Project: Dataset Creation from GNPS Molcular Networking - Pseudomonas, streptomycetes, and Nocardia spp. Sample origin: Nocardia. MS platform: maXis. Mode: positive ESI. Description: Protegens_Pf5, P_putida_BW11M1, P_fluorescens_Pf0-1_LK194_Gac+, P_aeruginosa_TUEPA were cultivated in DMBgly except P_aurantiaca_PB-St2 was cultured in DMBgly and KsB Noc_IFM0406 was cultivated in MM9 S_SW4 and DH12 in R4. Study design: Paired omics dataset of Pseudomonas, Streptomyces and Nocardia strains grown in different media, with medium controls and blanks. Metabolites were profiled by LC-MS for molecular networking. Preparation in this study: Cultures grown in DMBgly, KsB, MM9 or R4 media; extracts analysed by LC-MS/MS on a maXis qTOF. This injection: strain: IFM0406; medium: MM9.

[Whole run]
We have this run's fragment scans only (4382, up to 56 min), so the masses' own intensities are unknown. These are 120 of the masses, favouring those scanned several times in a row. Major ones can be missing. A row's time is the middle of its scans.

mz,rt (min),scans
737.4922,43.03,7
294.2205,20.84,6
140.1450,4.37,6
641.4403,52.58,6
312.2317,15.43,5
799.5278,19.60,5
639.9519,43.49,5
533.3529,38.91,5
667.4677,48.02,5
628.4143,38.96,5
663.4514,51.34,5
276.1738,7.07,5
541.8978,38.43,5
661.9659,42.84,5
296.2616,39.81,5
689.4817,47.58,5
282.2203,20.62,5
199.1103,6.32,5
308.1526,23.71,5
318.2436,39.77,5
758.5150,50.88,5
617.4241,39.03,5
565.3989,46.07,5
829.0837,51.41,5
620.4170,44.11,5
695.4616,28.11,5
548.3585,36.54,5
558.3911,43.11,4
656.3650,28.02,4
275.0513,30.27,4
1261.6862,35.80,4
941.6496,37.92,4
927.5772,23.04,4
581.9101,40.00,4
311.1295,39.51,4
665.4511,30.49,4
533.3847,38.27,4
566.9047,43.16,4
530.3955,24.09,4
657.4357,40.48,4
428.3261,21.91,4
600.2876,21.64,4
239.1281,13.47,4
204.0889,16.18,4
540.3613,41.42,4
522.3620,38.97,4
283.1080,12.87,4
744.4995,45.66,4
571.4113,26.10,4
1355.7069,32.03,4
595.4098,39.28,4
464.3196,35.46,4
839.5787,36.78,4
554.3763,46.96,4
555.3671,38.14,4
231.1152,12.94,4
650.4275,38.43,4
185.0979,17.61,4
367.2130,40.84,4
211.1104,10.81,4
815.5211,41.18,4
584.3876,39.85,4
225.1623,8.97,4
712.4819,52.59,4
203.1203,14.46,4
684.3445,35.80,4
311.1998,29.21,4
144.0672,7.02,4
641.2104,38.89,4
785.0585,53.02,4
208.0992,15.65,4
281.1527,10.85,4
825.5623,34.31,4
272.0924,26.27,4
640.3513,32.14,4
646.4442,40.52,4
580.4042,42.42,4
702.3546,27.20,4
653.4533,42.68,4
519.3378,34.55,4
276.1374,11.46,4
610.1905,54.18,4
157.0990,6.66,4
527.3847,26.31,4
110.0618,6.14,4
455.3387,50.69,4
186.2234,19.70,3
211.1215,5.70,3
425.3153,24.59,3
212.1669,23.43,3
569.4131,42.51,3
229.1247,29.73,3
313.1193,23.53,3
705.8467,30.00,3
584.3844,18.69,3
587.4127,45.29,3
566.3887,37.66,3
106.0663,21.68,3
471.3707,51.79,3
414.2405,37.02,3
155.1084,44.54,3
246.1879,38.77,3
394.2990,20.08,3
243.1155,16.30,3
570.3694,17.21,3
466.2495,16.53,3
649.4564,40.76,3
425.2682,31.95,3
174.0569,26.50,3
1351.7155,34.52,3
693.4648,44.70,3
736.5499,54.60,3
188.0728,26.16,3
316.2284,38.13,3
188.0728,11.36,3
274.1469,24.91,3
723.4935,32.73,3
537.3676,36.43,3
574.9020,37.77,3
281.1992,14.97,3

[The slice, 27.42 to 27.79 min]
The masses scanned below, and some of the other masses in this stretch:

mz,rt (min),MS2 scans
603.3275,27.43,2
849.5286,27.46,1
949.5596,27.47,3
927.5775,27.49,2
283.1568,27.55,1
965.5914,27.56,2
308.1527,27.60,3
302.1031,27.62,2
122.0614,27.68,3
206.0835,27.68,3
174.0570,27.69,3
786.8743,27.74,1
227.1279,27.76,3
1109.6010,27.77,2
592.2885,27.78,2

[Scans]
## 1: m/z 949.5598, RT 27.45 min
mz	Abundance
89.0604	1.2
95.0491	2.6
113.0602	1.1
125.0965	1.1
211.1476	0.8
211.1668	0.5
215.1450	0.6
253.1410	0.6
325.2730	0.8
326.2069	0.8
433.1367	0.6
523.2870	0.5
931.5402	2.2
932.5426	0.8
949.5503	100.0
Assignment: Losses from the precursor: H2O to 931.5402. Small ions: 89.0604 C4H9O2+. Often a marker: 89.0604 (polyethylene glycol unit); isomers are possible. No formula scored well. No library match.

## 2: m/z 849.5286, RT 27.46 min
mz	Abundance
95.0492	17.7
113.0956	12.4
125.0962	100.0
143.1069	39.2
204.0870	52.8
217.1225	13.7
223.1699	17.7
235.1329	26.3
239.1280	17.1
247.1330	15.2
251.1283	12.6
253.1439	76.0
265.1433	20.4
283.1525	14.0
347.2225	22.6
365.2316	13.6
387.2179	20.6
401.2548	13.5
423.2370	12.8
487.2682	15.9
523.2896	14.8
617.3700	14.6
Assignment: No formula scored well. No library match.

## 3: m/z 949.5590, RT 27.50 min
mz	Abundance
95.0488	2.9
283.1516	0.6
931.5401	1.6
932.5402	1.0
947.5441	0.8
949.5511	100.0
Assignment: Losses from the precursor: H2O to 931.5401. Ion formula probably C51H81O16+.

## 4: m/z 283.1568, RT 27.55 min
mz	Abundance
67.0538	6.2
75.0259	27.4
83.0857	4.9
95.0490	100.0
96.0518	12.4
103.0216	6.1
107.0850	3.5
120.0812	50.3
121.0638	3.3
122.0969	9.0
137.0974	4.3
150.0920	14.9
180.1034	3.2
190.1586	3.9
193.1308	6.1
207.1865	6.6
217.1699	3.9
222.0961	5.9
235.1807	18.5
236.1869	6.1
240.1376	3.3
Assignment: Small ions: 150.0920 C9H12NO+, 122.0969 C8H12N+, 120.0812 C8H10N+, 67.0538 C5H7+. Often a marker: 120.0812 (phenylalanine immonium); isomers are possible. No formula scored well. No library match.

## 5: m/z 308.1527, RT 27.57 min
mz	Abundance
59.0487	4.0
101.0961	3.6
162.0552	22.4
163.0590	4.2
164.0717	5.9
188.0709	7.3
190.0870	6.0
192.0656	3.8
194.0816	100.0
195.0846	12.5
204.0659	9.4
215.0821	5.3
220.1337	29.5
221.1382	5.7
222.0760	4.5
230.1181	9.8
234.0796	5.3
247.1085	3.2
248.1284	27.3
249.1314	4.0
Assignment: Ion C16H22NO5+, likely [M+H]+ of C16H21NO5; structure open.

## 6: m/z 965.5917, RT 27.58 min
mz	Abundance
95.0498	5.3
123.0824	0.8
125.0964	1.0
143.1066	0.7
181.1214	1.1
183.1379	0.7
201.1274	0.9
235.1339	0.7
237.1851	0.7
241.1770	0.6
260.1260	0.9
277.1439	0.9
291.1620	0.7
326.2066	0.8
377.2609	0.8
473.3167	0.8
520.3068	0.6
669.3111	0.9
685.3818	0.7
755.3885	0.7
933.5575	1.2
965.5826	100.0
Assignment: Losses from the precursor: CH4O to 933.5575. Ion formula probably C52H85O16+.

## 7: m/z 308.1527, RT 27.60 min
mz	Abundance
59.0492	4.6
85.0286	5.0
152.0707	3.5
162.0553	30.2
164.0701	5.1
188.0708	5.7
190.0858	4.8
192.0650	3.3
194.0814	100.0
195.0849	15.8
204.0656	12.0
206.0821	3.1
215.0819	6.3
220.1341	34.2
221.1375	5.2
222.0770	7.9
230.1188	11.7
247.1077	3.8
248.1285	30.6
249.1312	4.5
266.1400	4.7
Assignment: Ion C16H22NO5+, likely [M+H]+ of C16H21NO5; structure open.

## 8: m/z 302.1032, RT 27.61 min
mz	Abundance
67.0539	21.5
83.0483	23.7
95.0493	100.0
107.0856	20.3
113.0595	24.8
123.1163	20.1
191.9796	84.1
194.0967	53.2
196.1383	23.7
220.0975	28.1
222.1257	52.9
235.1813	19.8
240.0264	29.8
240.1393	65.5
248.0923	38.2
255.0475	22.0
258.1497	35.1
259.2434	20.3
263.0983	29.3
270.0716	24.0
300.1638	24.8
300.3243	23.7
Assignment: Small ions: 123.1163 C9H15+, 107.0856 C8H11+, 67.0539 C5H7+. No formula scored well. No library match.

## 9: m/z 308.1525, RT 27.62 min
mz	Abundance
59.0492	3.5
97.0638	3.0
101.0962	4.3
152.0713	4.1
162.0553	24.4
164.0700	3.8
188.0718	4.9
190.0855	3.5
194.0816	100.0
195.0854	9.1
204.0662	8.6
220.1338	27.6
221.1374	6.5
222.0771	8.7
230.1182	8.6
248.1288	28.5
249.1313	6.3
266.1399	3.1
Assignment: Ion C16H22NO5+, likely [M+H]+ of C16H21NO5; structure open.

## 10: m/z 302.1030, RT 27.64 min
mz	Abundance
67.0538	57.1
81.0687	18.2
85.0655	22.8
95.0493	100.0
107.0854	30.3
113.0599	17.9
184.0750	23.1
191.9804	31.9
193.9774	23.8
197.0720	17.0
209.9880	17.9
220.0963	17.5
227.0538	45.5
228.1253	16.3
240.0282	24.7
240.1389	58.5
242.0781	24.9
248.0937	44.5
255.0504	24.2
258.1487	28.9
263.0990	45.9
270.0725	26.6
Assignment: Losses from the precursor: C2H4O2 to 242.0781. Small ions: 107.0854 C8H11+, 85.0655 C5H9O+, 67.0538 C5H7+. No formula scored well. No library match.

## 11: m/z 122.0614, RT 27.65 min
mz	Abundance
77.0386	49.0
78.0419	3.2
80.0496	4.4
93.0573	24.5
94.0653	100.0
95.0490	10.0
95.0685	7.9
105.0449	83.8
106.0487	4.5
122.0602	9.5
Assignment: Ion C7H8NO+, likely [M+H]+ of C7H7NO; structure open.
Structure candidates for C7H7NO [M+H]+, most likely first: 4-Aminobenzaldehyde, Nc1ccc(C=O)cc1 (0.26); Formanilide, O=CNc1ccccc1 (0.09); 3-aminobenzaldehyde, Nc1cccc(C=O)c1 (0.05); not listed (0.60)

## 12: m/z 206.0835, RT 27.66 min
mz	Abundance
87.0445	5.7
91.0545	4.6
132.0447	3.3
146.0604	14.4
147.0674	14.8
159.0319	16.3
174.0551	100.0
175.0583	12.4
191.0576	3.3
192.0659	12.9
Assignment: Ion C11H12NO3+, likely [M+H]+ of C11H11NO3; structure open.

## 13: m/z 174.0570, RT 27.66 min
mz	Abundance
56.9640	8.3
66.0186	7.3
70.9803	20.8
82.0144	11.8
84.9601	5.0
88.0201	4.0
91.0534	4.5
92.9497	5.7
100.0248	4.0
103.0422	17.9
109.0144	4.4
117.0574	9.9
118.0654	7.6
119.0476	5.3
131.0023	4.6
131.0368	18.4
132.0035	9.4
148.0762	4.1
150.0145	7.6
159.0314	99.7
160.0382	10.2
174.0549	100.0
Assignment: Ion C10H8NO2+, likely [M+H]+ of C10H7NO2; structure open.

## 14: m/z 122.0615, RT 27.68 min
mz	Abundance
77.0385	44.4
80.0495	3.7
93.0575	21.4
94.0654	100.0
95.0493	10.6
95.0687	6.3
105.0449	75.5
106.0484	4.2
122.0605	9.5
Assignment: Ion C7H8NO+, likely [M+H]+ of C7H7NO; structure open.
Structure candidates for C7H7NO [M+H]+, most likely first: 4-Aminobenzaldehyde, Nc1ccc(C=O)cc1 (0.26); Formanilide, O=CNc1ccccc1 (0.09); 3-aminobenzaldehyde, Nc1cccc(C=O)c1 (0.05); not listed (0.60)

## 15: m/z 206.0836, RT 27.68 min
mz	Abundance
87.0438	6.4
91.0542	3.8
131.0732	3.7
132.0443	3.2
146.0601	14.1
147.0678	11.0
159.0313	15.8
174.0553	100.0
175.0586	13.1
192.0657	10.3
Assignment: Losses from the precursor: CH4O to 174.0553, C2H4O2 to 146.0601. Fragment formulas: 192.0657 C10H10NO3+, 174.0553 C10H8NO2+, 146.0601 C9H8NO+, 87.0438 C4H7O2+. Ion C11H12NO3+, likely [M+H]+ of C11H11NO3; structure open.

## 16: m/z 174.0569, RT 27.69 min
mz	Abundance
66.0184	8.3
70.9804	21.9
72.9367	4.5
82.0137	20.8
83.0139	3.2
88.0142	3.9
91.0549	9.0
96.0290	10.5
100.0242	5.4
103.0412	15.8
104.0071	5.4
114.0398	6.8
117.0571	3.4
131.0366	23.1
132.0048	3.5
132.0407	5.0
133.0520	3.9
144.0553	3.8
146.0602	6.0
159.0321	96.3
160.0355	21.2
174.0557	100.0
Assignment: Ion formula C10H8NO2+; adduct and structure open.

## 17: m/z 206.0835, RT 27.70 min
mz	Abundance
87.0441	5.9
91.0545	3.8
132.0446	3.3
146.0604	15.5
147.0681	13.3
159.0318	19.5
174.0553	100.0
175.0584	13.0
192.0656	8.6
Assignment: Losses from the precursor: CH4O to 174.0553, C2H4O2 to 146.0604. Ion C11H12NO3+, likely [M+H]+ of C11H11NO3; structure open.

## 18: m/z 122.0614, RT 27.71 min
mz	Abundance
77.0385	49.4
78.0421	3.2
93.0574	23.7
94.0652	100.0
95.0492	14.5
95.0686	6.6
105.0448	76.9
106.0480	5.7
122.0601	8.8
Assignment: Assigned product ions: 95.0492 C6H7O+, 94.0652 C6H8N+, 77.0385 C6H5+. Ion C7H8NO+, likely [M+H]+ of C7H7NO; structure open.
Structure candidates for C7H7NO [M+H]+, most likely first: 4-Aminobenzaldehyde, Nc1ccc(C=O)cc1 (0.26); Formanilide, O=CNc1ccccc1 (0.09); 3-aminobenzaldehyde, Nc1cccc(C=O)c1 (0.05); not listed (0.60)

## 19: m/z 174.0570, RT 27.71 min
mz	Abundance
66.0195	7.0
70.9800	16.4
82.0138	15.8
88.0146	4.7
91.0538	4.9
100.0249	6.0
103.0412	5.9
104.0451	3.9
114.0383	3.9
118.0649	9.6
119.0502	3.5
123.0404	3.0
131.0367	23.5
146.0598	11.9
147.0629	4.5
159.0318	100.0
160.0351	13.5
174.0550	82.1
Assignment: Ion formula C10H8NO2+; adduct and structure open.

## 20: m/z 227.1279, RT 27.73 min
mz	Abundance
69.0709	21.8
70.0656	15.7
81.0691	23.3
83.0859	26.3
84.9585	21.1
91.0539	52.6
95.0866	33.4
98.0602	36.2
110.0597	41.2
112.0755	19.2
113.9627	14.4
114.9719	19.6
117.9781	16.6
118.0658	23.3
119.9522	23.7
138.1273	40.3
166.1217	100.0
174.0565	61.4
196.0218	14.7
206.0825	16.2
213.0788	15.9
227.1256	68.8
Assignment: Losses from the precursor: C6H10O4 to 81.0691. Small ions: 118.0658 C8H8N+, 95.0866 C7H11+, 91.0539 C7H7+, 83.0859 C6H11+, 69.0709 C5H9+. Often a marker: 91.0539 (benzyl or tropylium); isomers are possible. No formula scored well. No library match.

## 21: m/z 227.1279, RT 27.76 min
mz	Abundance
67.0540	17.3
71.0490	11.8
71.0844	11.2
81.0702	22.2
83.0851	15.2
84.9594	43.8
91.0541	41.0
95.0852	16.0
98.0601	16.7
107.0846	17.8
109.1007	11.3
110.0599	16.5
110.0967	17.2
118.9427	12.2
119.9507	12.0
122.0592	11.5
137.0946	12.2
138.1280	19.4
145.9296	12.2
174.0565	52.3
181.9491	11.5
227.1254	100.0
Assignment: Small ions: 110.0967 C7H12N+, 95.0852 C7H11+, 91.0541 C7H7+, 81.0702 C6H9+, 67.0540 C5H7+. Often a marker: 91.0541 (benzyl or tropylium); isomers are possible. No formula scored well. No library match.

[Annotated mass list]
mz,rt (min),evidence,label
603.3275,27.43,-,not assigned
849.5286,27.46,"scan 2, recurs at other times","not assigned (perhaps background, or a peak's tail)"
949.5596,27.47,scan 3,tentatively C51H81O16+
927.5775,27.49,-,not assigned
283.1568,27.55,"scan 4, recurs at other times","not assigned (perhaps background, or a peak's tail)"
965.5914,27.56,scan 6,tentatively C52H85O16+
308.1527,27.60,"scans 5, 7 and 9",probably C16H21NO5 [M+H]+
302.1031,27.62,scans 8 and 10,not assigned
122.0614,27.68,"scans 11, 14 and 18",probably C7H7NO [M+H]+
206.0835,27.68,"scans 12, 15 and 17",probably C11H11NO3 [M+H]+
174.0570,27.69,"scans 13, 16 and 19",probably C10H7NO2 [M+H]+
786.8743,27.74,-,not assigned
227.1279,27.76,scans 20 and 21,not assigned
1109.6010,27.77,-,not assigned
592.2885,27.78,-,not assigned